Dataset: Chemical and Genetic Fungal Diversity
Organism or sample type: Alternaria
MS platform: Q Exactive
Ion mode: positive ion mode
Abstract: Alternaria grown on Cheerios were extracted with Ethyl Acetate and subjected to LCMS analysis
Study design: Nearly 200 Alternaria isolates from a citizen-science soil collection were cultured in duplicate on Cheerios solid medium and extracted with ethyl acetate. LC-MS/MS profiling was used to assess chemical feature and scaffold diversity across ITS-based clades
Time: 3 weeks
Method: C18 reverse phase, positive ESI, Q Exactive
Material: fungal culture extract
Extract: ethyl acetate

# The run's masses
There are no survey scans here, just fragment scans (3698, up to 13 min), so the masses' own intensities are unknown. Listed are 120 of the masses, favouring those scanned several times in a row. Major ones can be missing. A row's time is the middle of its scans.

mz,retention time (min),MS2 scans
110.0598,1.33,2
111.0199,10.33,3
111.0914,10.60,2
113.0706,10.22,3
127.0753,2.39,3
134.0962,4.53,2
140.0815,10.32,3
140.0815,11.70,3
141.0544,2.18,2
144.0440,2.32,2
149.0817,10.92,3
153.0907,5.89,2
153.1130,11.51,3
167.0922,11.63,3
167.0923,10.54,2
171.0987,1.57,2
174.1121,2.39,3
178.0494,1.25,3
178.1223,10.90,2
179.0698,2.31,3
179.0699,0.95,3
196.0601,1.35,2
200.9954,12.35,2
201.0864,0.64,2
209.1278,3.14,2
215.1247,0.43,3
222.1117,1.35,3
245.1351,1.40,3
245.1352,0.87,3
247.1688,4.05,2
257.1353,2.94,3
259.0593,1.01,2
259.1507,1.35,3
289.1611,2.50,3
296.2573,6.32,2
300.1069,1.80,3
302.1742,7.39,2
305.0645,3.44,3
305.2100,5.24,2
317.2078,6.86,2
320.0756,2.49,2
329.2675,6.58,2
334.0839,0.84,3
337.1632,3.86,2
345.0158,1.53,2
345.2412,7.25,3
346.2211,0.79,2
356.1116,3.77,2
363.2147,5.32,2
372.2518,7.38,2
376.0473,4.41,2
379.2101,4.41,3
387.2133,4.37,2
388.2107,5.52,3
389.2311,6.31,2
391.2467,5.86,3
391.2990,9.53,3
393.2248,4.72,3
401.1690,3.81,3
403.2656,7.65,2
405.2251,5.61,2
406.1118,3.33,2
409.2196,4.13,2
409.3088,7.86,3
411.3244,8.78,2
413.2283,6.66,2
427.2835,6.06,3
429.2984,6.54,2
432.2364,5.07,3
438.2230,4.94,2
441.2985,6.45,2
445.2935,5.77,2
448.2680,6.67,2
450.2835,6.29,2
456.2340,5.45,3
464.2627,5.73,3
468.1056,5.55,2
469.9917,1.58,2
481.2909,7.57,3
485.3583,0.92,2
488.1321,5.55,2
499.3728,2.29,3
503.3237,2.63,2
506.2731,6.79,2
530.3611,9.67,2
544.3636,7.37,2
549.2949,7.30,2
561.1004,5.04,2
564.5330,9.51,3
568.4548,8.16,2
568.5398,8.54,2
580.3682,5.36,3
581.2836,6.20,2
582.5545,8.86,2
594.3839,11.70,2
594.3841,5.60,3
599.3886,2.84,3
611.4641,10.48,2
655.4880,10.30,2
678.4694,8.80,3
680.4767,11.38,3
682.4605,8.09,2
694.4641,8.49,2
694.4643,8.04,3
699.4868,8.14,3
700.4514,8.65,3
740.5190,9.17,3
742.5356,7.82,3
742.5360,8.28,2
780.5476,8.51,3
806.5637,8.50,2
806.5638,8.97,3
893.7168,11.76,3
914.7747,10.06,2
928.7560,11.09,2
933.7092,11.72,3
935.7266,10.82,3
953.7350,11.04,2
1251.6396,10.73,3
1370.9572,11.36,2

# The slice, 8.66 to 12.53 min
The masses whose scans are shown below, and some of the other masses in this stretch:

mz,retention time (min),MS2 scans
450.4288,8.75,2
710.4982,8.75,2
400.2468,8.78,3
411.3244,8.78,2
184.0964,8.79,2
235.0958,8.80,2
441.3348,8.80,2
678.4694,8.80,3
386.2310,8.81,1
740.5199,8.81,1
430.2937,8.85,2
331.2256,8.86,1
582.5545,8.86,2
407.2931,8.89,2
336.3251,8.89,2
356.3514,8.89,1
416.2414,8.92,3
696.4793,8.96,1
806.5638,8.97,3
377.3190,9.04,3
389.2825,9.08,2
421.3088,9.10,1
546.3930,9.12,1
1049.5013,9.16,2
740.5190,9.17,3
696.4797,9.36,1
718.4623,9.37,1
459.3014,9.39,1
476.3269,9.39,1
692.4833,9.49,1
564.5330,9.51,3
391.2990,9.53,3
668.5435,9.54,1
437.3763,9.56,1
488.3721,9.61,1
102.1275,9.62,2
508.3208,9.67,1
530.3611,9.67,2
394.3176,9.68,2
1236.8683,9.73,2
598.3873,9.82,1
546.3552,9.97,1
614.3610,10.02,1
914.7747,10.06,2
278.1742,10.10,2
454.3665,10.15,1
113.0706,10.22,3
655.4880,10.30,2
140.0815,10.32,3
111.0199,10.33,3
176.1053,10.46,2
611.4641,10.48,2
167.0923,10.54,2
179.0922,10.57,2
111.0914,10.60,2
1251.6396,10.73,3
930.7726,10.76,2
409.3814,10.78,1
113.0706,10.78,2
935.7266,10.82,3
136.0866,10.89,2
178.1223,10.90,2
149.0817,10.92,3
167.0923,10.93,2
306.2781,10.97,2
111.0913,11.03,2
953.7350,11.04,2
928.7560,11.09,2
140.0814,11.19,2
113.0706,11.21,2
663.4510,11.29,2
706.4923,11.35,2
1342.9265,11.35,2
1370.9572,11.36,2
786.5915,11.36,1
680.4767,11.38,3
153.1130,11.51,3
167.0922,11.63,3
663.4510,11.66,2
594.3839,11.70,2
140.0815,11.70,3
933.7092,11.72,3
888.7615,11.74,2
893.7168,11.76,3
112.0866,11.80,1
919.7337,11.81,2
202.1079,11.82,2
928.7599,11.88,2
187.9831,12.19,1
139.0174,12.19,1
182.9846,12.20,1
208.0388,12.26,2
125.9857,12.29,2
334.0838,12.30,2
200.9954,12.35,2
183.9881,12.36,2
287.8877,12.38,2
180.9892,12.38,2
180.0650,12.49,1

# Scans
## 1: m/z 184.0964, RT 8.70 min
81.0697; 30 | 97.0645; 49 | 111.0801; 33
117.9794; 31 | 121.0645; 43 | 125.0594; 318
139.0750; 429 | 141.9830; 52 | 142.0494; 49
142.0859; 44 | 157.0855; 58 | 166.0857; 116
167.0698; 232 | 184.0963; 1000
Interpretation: C9H14NO3+; most likely C9H13NO3 as [M+H]+. No structure assigned. Confidence 0.91.
Chance of each structure for C9H13NO3 [M+H]+:
- 3-Aipta, CC(=O)C1=C(O)C(C(C)C)NC1=O (15%)
- other (85%)
Peak formulas, by exact mass:
- m/z 81.0697 C6H9+
- m/z 97.0645 C6H9O+ (loss of C3H5NO2)
- m/z 111.0801 C7H11O+ (loss of C2H3NO2)
- m/z 121.0645 C8H9O+ (loss of CH5NO2)
- m/z 125.0594 C7H9O2+ (loss of C2H5NO)
- m/z 139.0750 C8H11O2+ (loss of CH3NO)
- m/z 142.0494 C6H8NO3+ (loss of C3H6)
- m/z 142.0859 C7H12NO2+ (loss of C2H2O)
- m/z 157.0855 C8H13O3+ (loss of HCN)
- m/z 166.0857 C9H12NO2+ (loss of H2O)
- m/z 167.0698 C9H11O3+ (loss of NH3)
- m/z 184.0963 precursor

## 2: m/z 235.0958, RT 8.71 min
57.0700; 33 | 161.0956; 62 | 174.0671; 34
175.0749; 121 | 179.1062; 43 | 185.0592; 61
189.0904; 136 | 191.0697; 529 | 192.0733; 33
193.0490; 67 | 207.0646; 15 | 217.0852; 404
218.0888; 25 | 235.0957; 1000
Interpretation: C13H15O4+; most likely C13H14O4 as [M+H]+. No structure assigned. Confidence 0.83.
Peak formulas, by exact mass:
- m/z 57.0700 C4H9+
- m/z 161.0956 C11H13O+ (loss of C2H2O3)
- m/z 175.0749 C11H11O2+ (loss of C2H4O2)
- m/z 179.1062 C11H15O2+ (loss of C2O2)
- m/z 185.0592 C12H9O2+
- m/z 189.0904 C12H13O2+ (loss of CH2O2)
- m/z 191.0697 C11H11O3+ (loss of C2H4O)
- m/z 193.0490 C10H9O4+ (loss of C3H6)
- m/z 217.0852 C13H13O3+ (loss of H2O)
- m/z 235.0957 precursor

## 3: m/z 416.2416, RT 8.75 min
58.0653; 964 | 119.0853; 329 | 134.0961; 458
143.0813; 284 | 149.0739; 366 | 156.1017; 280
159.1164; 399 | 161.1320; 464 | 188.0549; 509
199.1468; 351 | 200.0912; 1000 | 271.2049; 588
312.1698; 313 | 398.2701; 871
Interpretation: C24H34NO5+; most likely C24H33NO5 as [M+H]+. No structure assigned. Confidence 0.91.
Peak formulas, by exact mass:
- m/z 58.0653 C3H8N+
- m/z 119.0853 C9H11+
- m/z 134.0961 C9H12N+
- m/z 156.1017 C8H14NO2+
- m/z 159.1164 C12H15+
- m/z 161.1320 C12H17+
- m/z 188.0549 C7H10NO5+
- m/z 199.1468 C15H19+
- m/z 200.0912 C9H14NO4+
- m/z 271.2049 C19H27O+

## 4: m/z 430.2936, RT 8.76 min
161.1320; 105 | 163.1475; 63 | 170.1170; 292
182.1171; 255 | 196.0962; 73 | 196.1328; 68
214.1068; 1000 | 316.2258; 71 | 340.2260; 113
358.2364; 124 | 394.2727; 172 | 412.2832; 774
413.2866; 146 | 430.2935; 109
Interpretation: C26H39NO4, [M+H]+, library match (level 2). SMILES CCC(C)c1c(O)c(C(=O)C2C3C(C)CC(C)CC3C=CC2C2(C)OC2C)c(O)n1C No standard was run, so an isomer is possible.
Peak formulas, by exact mass:
- m/z 161.1320 C12H17+
- m/z 163.1475 C12H19+
- m/z 170.1170 C9H16NO2+
- m/z 182.1171 C10H16NO2+
- m/z 196.0962 C10H14NO3+
- m/z 196.1328 C11H18NO2+
- m/z 214.1068 C10H16NO4+
- m/z 316.2258 C20H30NO2+
- m/z 340.2260 C22H30NO2+ (loss of C4H10O2)
- m/z 358.2364 C22H32NO3+ (loss of C4H8O)
- m/z 394.2727 C26H36NO2+ (loss of 2 H2O)
- m/z 412.2832 C26H38NO3+ (loss of H2O)
- m/z 430.2935 precursor

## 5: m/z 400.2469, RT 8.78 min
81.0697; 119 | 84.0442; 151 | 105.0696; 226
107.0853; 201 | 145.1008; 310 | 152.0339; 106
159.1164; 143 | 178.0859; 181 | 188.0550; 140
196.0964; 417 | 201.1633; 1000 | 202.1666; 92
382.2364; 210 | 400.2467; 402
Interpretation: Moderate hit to Altersetin, CC=CC=CC1C=CC2CC(C)CCC2C1(C)C(O)=C1C(=O)C(C(C)O)N=C1O; C24H33NO4 as [M+H]+. The formula is firmer than the structure. Could also be CC=CC=CC1C=CC2CC(C)CCC2C1(C)C(=O)c1c(O)[nH]c(C(C)O)c1O. Compound class: Organoheterocyclic compounds > Pyrrolines.
Peak formulas, by exact mass:
- m/z 81.0697 C6H9+
- m/z 84.0442 C4H6NO+
- m/z 105.0696 C8H9+
- m/z 107.0853 C8H11+
- m/z 145.1008 C11H13+
- m/z 152.0339 C7H6NO3+
- m/z 159.1164 C12H15+
- m/z 178.0859 C10H12NO2+
- m/z 196.0964 C10H14NO3+
- m/z 201.1633 C15H21+
- m/z 382.2364 C24H32NO3+ (loss of H2O)
- m/z 400.2467 precursor

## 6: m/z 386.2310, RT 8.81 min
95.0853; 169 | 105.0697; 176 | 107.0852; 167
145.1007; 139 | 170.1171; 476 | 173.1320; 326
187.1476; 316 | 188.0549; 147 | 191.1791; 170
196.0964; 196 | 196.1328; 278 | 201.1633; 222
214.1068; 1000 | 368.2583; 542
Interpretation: C23H32NO4+; most likely C23H31NO4 as [M+H]+. No structure assigned. Confidence 0.94.
Peak formulas, by exact mass:
- m/z 95.0853 C7H11+
- m/z 105.0697 C8H9+
- m/z 107.0852 C8H11+
- m/z 145.1007 C11H13+
- m/z 170.1171 C9H16NO2+
- m/z 173.1320 C13H17+
- m/z 187.1476 C14H19+
- m/z 191.1791 C14H23+
- m/z 196.0964 C10H14NO3+
- m/z 196.1328 C11H18NO2+
- m/z 201.1633 C15H21+
- m/z 214.1068 C10H16NO4+

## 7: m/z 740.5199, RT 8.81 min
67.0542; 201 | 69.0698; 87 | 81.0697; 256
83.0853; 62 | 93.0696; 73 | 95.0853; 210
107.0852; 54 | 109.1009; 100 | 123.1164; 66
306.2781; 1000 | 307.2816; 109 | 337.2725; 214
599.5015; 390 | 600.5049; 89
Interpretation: Level 3: PE 36:4 | C41H74NO8P | [M+H]+. Sum composition; the individual chains are not resolved.
Peak formulas, by exact mass:
- m/z 67.0542 C5H7+
- m/z 69.0698 C5H9+
- m/z 81.0697 C6H9+
- m/z 83.0853 C6H11+
- m/z 93.0696 C7H9+
- m/z 95.0853 C7H11+
- m/z 107.0852 C8H11+
- m/z 109.1009 C8H13+
- m/z 123.1164 C9H15+
- m/z 306.2781 C20H36NO+
- m/z 337.2725 C21H37O3+
- m/z 599.5015 C39H67O4+

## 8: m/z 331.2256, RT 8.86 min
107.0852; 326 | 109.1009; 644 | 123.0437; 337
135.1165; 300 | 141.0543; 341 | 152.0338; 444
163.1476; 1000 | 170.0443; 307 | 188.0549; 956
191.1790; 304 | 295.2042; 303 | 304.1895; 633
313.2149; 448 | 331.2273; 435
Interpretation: Ion formula C21H31O3+; adduct and structure open. Confidence 0.97.
Peak formulas, by exact mass:
- m/z 107.0852 C8H11+
- m/z 109.1009 C8H13+
- m/z 123.0437 C7H7O2+
- m/z 135.1165 C10H15+
- m/z 141.0543 C7H9O3+
- m/z 163.1476 C12H19+
- m/z 191.1790 C14H23+
- m/z 295.2042 C21H27O+ (loss of 2 H2O)
- m/z 313.2149 C21H29O2+ (loss of H2O)
- m/z 331.2273 precursor

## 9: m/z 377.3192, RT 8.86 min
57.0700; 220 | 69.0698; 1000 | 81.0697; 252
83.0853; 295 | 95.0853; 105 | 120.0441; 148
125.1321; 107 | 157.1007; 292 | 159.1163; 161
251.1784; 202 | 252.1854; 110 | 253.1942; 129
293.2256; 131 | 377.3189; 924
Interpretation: Ion formula C28H41+; adduct and structure open. Confidence 1.00. Likely class: Steroids and steroid derivatives.
Peak formulas, by exact mass:
- m/z 57.0700 C4H9+
- m/z 69.0698 C5H9+
- m/z 81.0697 C6H9+
- m/z 83.0853 C6H11+
- m/z 95.0853 C7H11+
- m/z 125.1321 C9H17+
- m/z 157.1007 C12H13+
- m/z 159.1163 C12H15+
- m/z 251.1784 C19H23+
- m/z 253.1942 C19H25+
- m/z 293.2256 C22H29+ (loss of C6H12)
- m/z 377.3189 precursor

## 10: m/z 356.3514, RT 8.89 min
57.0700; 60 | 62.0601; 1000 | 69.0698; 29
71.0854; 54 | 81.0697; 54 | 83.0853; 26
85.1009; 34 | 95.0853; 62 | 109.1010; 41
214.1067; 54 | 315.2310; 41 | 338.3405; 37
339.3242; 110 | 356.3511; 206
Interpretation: N-acylethanolamine; NAE 20:0; C22H45NO2; [M+H]+.
Peak formulas, by exact mass:
- m/z 57.0700 C4H9+
- m/z 62.0601 C2H8NO+
- m/z 71.0854 C5H11+
- m/z 81.0697 C6H9+
- m/z 95.0853 C7H11+
- m/z 109.1010 C8H13+
- m/z 339.3242 C22H43O2+ (loss of NH3)
- m/z 356.3511 precursor

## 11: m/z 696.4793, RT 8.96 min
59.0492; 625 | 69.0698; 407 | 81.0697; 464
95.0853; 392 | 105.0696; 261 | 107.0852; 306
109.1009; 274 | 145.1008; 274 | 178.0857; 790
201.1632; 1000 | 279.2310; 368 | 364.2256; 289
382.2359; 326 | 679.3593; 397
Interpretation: Low-mass fragments fit 145.1008 C11H13+, 109.1009 C8H13+, 107.0852 C8H11+, 105.0696 C8H9+, 95.0853 C7H11+, 81.0697 C6H9+, 69.0698 C5H9+, 59.0492 C3H7O+. Tentative formulas, best first: C35H71NO10P+ 0.48. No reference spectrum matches.

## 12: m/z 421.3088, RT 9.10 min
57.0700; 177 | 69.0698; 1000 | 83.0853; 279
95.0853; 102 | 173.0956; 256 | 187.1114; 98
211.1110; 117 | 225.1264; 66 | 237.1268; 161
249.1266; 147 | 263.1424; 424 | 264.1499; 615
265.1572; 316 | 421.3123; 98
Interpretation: Best ion formula, uncertain: C29H41O2+. Confidence 0.56.
Peak formulas, by exact mass:
- m/z 57.0700 C4H9+
- m/z 69.0698 C5H9+
- m/z 83.0853 C6H11+
- m/z 95.0853 C7H11+
- m/z 173.0956 C12H13O+
- m/z 187.1114 C13H15O+
- m/z 211.1110 C15H15O+
- m/z 225.1264 C16H17O+
- m/z 237.1268 C17H17O+
- m/z 249.1266 C18H17O+
- m/z 263.1424 C19H19O+
- m/z 264.1499 C19H20O+•
- m/z 265.1572 C19H21O+
- m/z 421.3123 precursor

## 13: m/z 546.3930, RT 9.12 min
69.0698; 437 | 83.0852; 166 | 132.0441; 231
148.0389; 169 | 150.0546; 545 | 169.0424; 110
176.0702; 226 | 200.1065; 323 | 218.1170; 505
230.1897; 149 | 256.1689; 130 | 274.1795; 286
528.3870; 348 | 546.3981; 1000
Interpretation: Tentative formulas, best first: C36H52NO3+ 0.60. Assuming C36H52NO3+: fragments: 274.1795 C17H24NO2+, 256.1689 C17H22NO+, 230.1897 C16H24N+, 218.1170 C13H16NO2+, 200.1065 C13H14NO+, 176.0702 C10H10NO2+, 150.0546 C8H8NO2+, 148.0389 C8H6NO2+, 132.0441 C8H6NO+, 83.0852 C6H11+, 69.0698 C5H9+. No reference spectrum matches.

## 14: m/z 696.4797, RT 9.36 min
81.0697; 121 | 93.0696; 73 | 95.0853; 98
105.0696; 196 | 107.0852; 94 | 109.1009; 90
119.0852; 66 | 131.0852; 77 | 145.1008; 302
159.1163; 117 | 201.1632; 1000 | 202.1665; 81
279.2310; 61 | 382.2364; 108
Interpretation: C37H66N3O9+; most likely C37H65N3O9 as [M+H]+. No structure assigned. This ion alone may not settle the call. Confidence 0.86.
Peak formulas, by exact mass:
- m/z 81.0697 C6H9+
- m/z 93.0696 C7H9+
- m/z 95.0853 C7H11+
- m/z 105.0696 C8H9+
- m/z 107.0852 C8H11+
- m/z 109.1009 C8H13+
- m/z 119.0852 C9H11+
- m/z 131.0852 C10H11+
- m/z 145.1008 C11H13+
- m/z 159.1163 C12H15+
- m/z 201.1632 C15H21+
- m/z 279.2310 C18H31O2+
- m/z 382.2364 C24H32NO3+

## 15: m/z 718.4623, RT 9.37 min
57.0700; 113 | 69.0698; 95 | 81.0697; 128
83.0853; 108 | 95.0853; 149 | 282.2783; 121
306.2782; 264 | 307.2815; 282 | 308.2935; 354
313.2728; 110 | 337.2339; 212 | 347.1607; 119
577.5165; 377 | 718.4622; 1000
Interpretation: Appears at about the same time as scan 14, and together they fit one molecule, C37H65N3O9, as [M+H]+ there and [M+Na]+ here. So this ion is probably C37H65N3NaO9+.
Peak formulas, by exact mass:
- m/z 57.0700 C4H9+
- m/z 69.0698 C5H9+
- m/z 81.0697 C6H9+
- m/z 83.0853 C6H11+
- m/z 95.0853 C7H11+
- m/z 282.2783 C18H36NO+
- m/z 306.2782 C20H36NO+
- m/z 308.2935 C20H38NO+
- m/z 313.2728 C19H37O3+
- m/z 337.2339 C18H34NaO4+
- m/z 718.4622 precursor

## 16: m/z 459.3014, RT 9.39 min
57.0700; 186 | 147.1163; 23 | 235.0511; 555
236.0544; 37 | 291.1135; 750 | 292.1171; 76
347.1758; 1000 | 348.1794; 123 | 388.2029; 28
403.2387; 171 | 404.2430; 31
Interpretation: C28H44O3P+; most likely C28H43O3P as [M+H]+. No structure assigned. Confidence 0.91. Likely class: Benzene and substituted derivatives.
Chance of each structure for C28H43O3P [M+H]+:
- bis(2,4-ditert-butylphenyl) hydrogen phosphite, CC(C)(C)c1ccc(OP(O)Oc2ccc(C(C)(C)C)cc2C(C)(C)C)c(C(C)(C)C)c1 (49%)
- bis(3,5-ditert-butylphenyl) hydrogen phosphite, CC(C)(C)c1cc(OP(O)Oc2cc(C(C)(C)C)cc(C(C)(C)C)c2)cc(C(C)(C)C)c1 (3%)
- bis(3,4-ditert-butylphenyl) hydrogen phosphite, CC(C)(C)c1ccc(OP(O)Oc2ccc(C(C)(C)C)c(C(C)(C)C)c2)cc1C(C)(C)C (3%)
- other (45%)
Peak formulas, by exact mass:
- m/z 57.0700 C4H9+
- m/z 235.0511 C12H12O3P+
- m/z 291.1135 C16H20O3P+
- m/z 347.1758 C20H28O3P+
- m/z 403.2387 C24H36O3P+ (loss of C4H8)

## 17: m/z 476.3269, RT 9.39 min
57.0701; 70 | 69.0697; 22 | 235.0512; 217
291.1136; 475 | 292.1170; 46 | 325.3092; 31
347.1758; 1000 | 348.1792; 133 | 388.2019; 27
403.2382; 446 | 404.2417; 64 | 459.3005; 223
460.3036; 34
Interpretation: Appears at about the same time as scan 16, and together they fit one molecule, C28H43O3P, as [M+H]+ there and [M+NH4]+ here. Tentatively bis(2,4-ditert-butylphenyl) hydrogen phosphite, CC(C)(C)c1ccc(OP(O)Oc2ccc(C(C)(C)C)cc2C(C)(C)C)c(C(C)(C)C)c1 (C28H43O3P, [M+NH4]+). Confidence 0.59. Likely class: Benzene and substituted derivatives.
Chance of each structure for C28H43O3P [M+NH4]+:
- bis(2,4-ditert-butylphenyl) hydrogen phosphite, CC(C)(C)c1ccc(OP(O)Oc2ccc(C(C)(C)C)cc2C(C)(C)C)c(C(C)(C)C)c1 (59%)
- other (41%)
Peak formulas, by exact mass:
- m/z 57.0701 C4H9+
- m/z 235.0512 C12H12O3P+
- m/z 291.1136 C16H20O3P+
- m/z 347.1758 C20H28O3P+
- m/z 403.2382 C24H36O3P+ (loss of C4H11N)
- m/z 459.3005 C28H44O3P+ (loss of NH3)

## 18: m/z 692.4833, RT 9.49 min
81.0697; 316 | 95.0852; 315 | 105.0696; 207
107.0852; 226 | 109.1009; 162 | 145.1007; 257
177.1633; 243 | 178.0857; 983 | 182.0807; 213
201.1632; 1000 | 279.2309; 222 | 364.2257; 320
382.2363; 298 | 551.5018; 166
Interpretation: Tentative formulas, best first: C36H71NO9P+ 0.77. The first would be C36H70NO9P as [M+H]+. Assuming C36H71NO9P+: fragments: 551.5018 C35H67O4+, 364.2257 C24H30NO2+, 279.2309 C18H31O2+, 201.1632 C15H21+, 182.0807 C9H12NO3+, 178.0857 C10H12NO2+, 177.1633 C13H21+, 145.1007 C11H13+, 109.1009 C8H13+, 107.0852 C8H11+, 105.0696 C8H9+, 95.0852 C7H11+, 81.0697 C6H9+. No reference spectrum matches.

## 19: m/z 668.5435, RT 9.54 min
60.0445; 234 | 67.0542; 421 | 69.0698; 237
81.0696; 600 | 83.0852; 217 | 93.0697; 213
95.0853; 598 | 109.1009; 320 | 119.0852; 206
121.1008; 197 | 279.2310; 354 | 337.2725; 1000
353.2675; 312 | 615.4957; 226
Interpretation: Ion formula C39H74NO7+; adduct and structure open. Confidence 0.99.
Peak formulas, by exact mass:
- m/z 67.0542 C5H7+
- m/z 69.0698 C5H9+
- m/z 81.0696 C6H9+
- m/z 83.0852 C6H11+
- m/z 93.0697 C7H9+
- m/z 95.0853 C7H11+
- m/z 109.1009 C8H13+
- m/z 119.0852 C9H11+
- m/z 279.2310 C18H31O2+
- m/z 337.2725 C21H37O3+
- m/z 353.2675 C21H37O4+
- m/z 615.4957 C39H67O5+ (loss of 2 H2O + NH3)

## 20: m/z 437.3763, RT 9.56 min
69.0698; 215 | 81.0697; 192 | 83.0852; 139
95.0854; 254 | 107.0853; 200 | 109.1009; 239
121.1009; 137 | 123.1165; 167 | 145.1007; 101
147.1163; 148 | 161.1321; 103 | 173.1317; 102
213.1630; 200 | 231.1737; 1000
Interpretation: Ion formula C31H49O+; adduct and structure open. Confidence 0.99.
Peak formulas, by exact mass:
- m/z 69.0698 C5H9+
- m/z 81.0697 C6H9+
- m/z 83.0852 C6H11+
- m/z 95.0854 C7H11+
- m/z 107.0853 C8H11+
- m/z 109.1009 C8H13+
- m/z 123.1165 C9H15+
- m/z 145.1007 C11H13+
- m/z 147.1163 C11H15+
- m/z 161.1321 C12H17+
- m/z 173.1317 C13H17+
- m/z 213.1630 C16H21+
- m/z 231.1737 C16H23O+

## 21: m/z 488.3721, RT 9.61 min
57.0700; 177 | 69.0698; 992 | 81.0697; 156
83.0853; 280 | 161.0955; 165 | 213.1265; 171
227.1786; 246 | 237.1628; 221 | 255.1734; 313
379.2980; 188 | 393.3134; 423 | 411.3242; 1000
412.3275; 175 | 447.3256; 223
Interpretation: Ion formula C30H50NO4+; adduct and structure open. Confidence 0.99. Likely class: Steroids and steroid derivatives.
Peak formulas, by exact mass:
- m/z 57.0700 C4H9+
- m/z 69.0698 C5H9+
- m/z 81.0697 C6H9+
- m/z 83.0853 C6H11+
- m/z 161.0955 C11H13O+
- m/z 213.1265 C15H17O+
- m/z 227.1786 C17H23+
- m/z 237.1628 C18H21+
- m/z 255.1734 C18H23O+
- m/z 379.2980 C27H39O+
- m/z 393.3134 C28H41O+
- m/z 411.3242 C28H43O2+ (loss of C2H7NO2)

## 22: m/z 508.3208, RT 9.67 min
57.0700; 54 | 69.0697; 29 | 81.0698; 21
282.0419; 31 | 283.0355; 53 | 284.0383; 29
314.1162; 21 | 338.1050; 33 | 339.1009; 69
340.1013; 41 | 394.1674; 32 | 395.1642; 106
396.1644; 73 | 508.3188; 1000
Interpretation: Low-mass fragments fit 81.0698 C6H9+, 69.0697 C5H9+, 57.0700 C4H9+. Formula: undetermined. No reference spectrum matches.

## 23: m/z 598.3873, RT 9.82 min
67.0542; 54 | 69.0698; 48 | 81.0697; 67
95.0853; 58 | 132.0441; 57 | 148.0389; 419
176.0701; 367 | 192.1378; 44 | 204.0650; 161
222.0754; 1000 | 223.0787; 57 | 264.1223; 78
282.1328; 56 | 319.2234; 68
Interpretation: Low-mass fragments fit 95.0853 C7H11+, 81.0697 C6H9+, 67.0542 C5H7+. Formula: undetermined. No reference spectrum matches.

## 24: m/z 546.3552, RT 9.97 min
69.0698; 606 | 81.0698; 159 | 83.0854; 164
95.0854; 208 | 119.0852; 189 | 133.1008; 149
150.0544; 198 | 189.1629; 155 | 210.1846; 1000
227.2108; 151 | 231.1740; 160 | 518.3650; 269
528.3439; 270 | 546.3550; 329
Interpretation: Losses from the precursor: H2O to 528.3439. Tentative formulas, best first: C35H48NO4+ 0.84. Assuming C35H48NO4+: assigned ions: 528.3439 C35H46NO3+, 231.1740 C16H23O+, 210.1846 C13H24NO+, 189.1629 C14H21+, 150.0544 C8H8NO2+, 133.1008 C10H13+, 119.0852 C9H11+, 95.0854 C7H11+, 83.0854 C6H11+, 81.0698 C6H9+, 69.0698 C5H9+. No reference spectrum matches.

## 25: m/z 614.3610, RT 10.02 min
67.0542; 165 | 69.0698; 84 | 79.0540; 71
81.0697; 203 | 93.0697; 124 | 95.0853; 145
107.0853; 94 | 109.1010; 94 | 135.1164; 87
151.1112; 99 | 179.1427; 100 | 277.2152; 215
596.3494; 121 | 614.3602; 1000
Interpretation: Losses from the precursor: H2O to 596.3494. Low-mass fragments fit 151.1112 C10H15O+, 135.1164 C10H15+, 109.1010 C8H13+, 107.0853 C8H11+, 95.0853 C7H11+, 93.0697 C7H9+, 81.0697 C6H9+, 79.0540 C6H7+, 69.0698 C5H9+, 67.0542 C5H7+. Tentative formulas, best first: C30H52N3O10+ 0.48; C42H48NO3+ 0.47. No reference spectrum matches.

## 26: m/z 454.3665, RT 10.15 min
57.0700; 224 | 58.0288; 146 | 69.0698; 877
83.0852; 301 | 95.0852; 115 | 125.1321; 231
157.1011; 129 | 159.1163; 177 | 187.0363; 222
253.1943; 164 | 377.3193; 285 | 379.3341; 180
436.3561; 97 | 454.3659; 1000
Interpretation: Best ion formula, uncertain: C30H48NO2+. Confidence 0.67.
Peak formulas, by exact mass:
- m/z 57.0700 C4H9+
- m/z 58.0288 C2H4NO+
- m/z 69.0698 C5H9+
- m/z 83.0852 C6H11+
- m/z 95.0852 C7H11+
- m/z 125.1321 C9H17+
- m/z 157.1011 C12H13+
- m/z 159.1163 C12H15+
- m/z 253.1943 C19H25+
- m/z 377.3193 C28H41+ (loss of C2H7NO2)
- m/z 379.3341 C28H43+ (loss of C2H5NO2)
- m/z 436.3561 C30H46NO+ (loss of H2O)
- m/z 454.3659 precursor

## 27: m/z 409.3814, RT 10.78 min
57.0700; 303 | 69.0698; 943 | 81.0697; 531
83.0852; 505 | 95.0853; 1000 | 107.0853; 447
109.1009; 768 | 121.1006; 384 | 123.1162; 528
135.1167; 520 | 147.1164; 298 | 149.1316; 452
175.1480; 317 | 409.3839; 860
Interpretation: Ion formula C30H49+; adduct and structure open. Confidence 1.00.
Peak formulas, by exact mass:
- m/z 57.0700 C4H9+
- m/z 69.0698 C5H9+
- m/z 81.0697 C6H9+
- m/z 83.0852 C6H11+
- m/z 95.0853 C7H11+
- m/z 107.0853 C8H11+
- m/z 109.1009 C8H13+
- m/z 123.1162 C9H15+
- m/z 135.1167 C10H15+
- m/z 147.1164 C11H15+
- m/z 149.1316 C11H17+
- m/z 175.1480 C13H19+
- m/z 409.3839 precursor

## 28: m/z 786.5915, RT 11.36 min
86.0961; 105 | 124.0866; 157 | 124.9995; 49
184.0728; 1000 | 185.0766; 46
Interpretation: Low-mass fragments fit 124.0866 C6H10N3+, 86.0961 C5H12N+. Formula: undetermined. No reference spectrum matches.

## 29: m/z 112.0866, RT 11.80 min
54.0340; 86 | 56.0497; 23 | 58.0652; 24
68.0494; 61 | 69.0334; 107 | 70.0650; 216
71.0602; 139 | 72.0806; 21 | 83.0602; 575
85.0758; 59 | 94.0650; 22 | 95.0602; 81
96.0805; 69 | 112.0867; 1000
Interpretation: C5H10N3+; most likely C5H9N3 as [M+H]+. No structure assigned. Confidence 0.92.
Peak formulas, by exact mass:
- m/z 54.0340 C3H4N+ (loss of C2H6N2)
- m/z 58.0652 C3H8N+ (loss of C2H2N2)
- m/z 68.0494 C4H6N+ (loss of CH4N2)
- m/z 70.0650 C4H8N+ (loss of CH2N2)
- m/z 71.0602 C3H7N2+ (loss of C2H3N)
- m/z 83.0602 C4H7N2+ (loss of CH3N)
- m/z 85.0758 C4H9N2+ (loss of HCN)
- m/z 95.0602 C5H7N2+ (loss of NH3)
- m/z 112.0867 precursor

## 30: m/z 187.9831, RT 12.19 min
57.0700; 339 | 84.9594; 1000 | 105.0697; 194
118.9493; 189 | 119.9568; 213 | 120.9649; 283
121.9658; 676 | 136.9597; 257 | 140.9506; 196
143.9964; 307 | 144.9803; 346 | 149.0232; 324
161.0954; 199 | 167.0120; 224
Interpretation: Likely inorganic or metal-containing ion. A better scan would help confirm this. Confidence 0.78.

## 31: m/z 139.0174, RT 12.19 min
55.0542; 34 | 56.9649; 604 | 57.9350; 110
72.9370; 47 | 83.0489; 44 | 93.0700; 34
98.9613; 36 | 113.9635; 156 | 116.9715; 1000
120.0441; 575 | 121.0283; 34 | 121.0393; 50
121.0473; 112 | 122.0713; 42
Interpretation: Likely inorganic or metal-containing ion. Confidence 0.80.

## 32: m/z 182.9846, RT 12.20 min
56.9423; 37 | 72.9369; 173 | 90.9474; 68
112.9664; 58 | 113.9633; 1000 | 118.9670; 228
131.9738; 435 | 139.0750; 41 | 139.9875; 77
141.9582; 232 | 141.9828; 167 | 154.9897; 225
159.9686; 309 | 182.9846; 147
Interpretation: Likely inorganic or metal-containing ion. Confidence 0.80.

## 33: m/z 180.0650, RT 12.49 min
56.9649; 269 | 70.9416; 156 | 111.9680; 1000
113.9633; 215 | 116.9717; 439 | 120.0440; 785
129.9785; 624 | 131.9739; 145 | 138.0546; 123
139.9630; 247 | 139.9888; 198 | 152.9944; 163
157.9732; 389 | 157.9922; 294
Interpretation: C9H10NO3+; most likely C9H9NO3 as [M+H]+. No structure assigned. Some main peaks are unassigned, so the spectrum may be mixed.

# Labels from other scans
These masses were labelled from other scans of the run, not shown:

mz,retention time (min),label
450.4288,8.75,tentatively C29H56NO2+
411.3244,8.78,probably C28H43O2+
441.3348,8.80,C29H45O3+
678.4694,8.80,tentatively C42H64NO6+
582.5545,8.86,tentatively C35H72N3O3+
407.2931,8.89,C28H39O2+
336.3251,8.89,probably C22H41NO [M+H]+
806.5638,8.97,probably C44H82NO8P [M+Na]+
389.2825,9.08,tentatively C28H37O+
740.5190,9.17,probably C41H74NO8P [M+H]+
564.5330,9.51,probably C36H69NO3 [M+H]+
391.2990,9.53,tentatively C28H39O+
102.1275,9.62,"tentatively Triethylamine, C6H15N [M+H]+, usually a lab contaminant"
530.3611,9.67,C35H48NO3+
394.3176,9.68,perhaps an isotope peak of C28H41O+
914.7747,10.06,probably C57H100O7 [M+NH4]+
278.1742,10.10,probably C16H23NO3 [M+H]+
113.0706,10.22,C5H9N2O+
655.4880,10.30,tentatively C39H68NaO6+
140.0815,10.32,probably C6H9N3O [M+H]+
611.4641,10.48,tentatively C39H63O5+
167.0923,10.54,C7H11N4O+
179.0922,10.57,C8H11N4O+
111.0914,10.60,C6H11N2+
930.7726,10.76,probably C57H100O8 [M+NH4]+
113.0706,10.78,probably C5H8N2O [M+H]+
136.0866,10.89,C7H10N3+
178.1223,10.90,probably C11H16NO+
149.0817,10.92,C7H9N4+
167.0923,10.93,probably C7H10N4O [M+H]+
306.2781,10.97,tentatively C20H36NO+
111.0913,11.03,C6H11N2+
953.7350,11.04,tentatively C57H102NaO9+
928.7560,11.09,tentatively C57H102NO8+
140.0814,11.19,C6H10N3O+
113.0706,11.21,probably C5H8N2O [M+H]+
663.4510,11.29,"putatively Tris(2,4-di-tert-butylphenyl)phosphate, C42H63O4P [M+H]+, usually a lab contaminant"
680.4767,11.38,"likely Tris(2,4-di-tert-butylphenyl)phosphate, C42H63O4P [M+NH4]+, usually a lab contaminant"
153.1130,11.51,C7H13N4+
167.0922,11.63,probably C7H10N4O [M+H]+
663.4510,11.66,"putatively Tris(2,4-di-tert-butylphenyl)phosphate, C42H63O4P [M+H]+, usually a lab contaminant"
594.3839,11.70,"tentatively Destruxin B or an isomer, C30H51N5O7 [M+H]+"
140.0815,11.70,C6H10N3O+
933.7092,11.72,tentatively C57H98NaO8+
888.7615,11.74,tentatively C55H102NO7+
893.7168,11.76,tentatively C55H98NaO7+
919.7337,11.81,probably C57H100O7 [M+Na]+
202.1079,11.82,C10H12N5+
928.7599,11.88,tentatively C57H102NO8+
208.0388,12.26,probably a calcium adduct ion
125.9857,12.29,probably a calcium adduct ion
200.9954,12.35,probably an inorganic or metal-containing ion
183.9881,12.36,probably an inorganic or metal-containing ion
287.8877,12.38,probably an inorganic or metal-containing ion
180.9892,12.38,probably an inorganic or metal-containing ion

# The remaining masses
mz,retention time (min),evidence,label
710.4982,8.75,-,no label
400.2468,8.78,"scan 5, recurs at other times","tentatively Altersetin or an isomer, C24H33NO4 [M+H]+ (perhaps background, or a peak's tail)"
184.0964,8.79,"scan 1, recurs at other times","probably C9H13NO3 [M+H]+ (perhaps background, or a peak's tail)"
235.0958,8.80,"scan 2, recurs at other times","probably C13H14O4 [M+H]+ (perhaps background, or a peak's tail)"
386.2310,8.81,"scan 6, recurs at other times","probably C23H31NO4 [M+H]+ (perhaps background, or a peak's tail)"
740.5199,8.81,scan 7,"PE 36:4, C41H74NO8P [M+H]+"
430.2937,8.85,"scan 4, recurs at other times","putatively CCC(C)c1c(O)c(C(=O)C2C3C(C)CC(C)CC3C=CC2C2(C)OC2C)c(O)n1C, C26H39NO4 [M+H]+ (perhaps background, or a peak's tail)"
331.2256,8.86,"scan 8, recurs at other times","C21H31O3+ (perhaps background, or a peak's tail)"
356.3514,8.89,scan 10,"NAE 20:0, C22H45NO2 [M+H]+"
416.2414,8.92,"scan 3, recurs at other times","probably C24H33NO5 [M+H]+ (perhaps background, or a peak's tail)"
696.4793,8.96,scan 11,no label
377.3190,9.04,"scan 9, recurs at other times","C28H41+ (perhaps background, or a peak's tail)"
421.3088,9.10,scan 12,tentatively C29H41O2+
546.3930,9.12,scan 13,no label
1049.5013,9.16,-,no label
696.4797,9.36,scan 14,probably C37H65N3O9 [M+H]+
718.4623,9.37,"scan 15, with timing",probably [M+Na]+ of the molecule that gives 696.4797 (C37H65N3O9)
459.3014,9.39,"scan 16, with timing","probably [M+H]+ of the molecule that gives 476.3269 (C28H43O3P), usually a lab contaminant"
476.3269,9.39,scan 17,"tentatively bis(2,4-ditert-butylphenyl) hydrogen phosphite, C28H43O3P [M+NH4]+, usually a lab contaminant"
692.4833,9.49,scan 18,no label
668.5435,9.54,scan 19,C39H74NO7+
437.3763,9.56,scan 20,C31H49O+
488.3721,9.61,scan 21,C30H50NO4+
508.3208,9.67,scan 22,no label
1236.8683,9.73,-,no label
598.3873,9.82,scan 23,no label
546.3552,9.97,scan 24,no label
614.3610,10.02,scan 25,no label
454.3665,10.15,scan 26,tentatively C30H48NO2+
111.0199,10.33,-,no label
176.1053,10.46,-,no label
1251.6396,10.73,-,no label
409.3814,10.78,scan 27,C30H49+
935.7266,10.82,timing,probably [M+Na]+ of the molecule that gives 930.7726 (C57H100O8)
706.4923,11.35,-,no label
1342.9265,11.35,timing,"probably [2M+NH4]+ of the molecule that gives 663.4510 (putatively Tris(2,4-di-tert-butylphenyl)phosphate), usually a lab contaminant"
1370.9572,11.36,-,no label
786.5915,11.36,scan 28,no label
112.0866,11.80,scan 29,probably C5H9N3 [M+H]+
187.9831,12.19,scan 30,probably an inorganic or metal-containing ion
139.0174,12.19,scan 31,probably an inorganic or metal-containing ion
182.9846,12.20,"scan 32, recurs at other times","probably an inorganic or metal-containing ion (perhaps background, or a peak's tail)"
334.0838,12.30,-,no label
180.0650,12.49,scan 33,probably C9H9NO3 [M+H]+ (the spectrum may be mixed)

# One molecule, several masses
- At 9.36 min, 2 masses probably come from one molecule, C37H65N3O9: 696.4797 [M+H]+ and 718.4623 [M+Na]+.
- At 9.39 min, 2 masses probably come from one molecule, tentatively bis(2,4-ditert-butylphenyl) hydrogen phosphite (C28H43O3P), usually a lab contaminant: 476.3269 [M+NH4]+ and 459.3014 [M+H]+.
- At 10.76 min, 2 masses probably come from one molecule, C57H100O8: 930.7726 [M+NH4]+ and 935.7266 [M+Na]+.
- At 11.29 min, 2 masses probably come from one molecule, putatively Tris(2,4-di-tert-butylphenyl)phosphate (C42H63O4P), usually a lab contaminant: 663.4510 [M+H]+ and 1342.9265 [2M+NH4]+.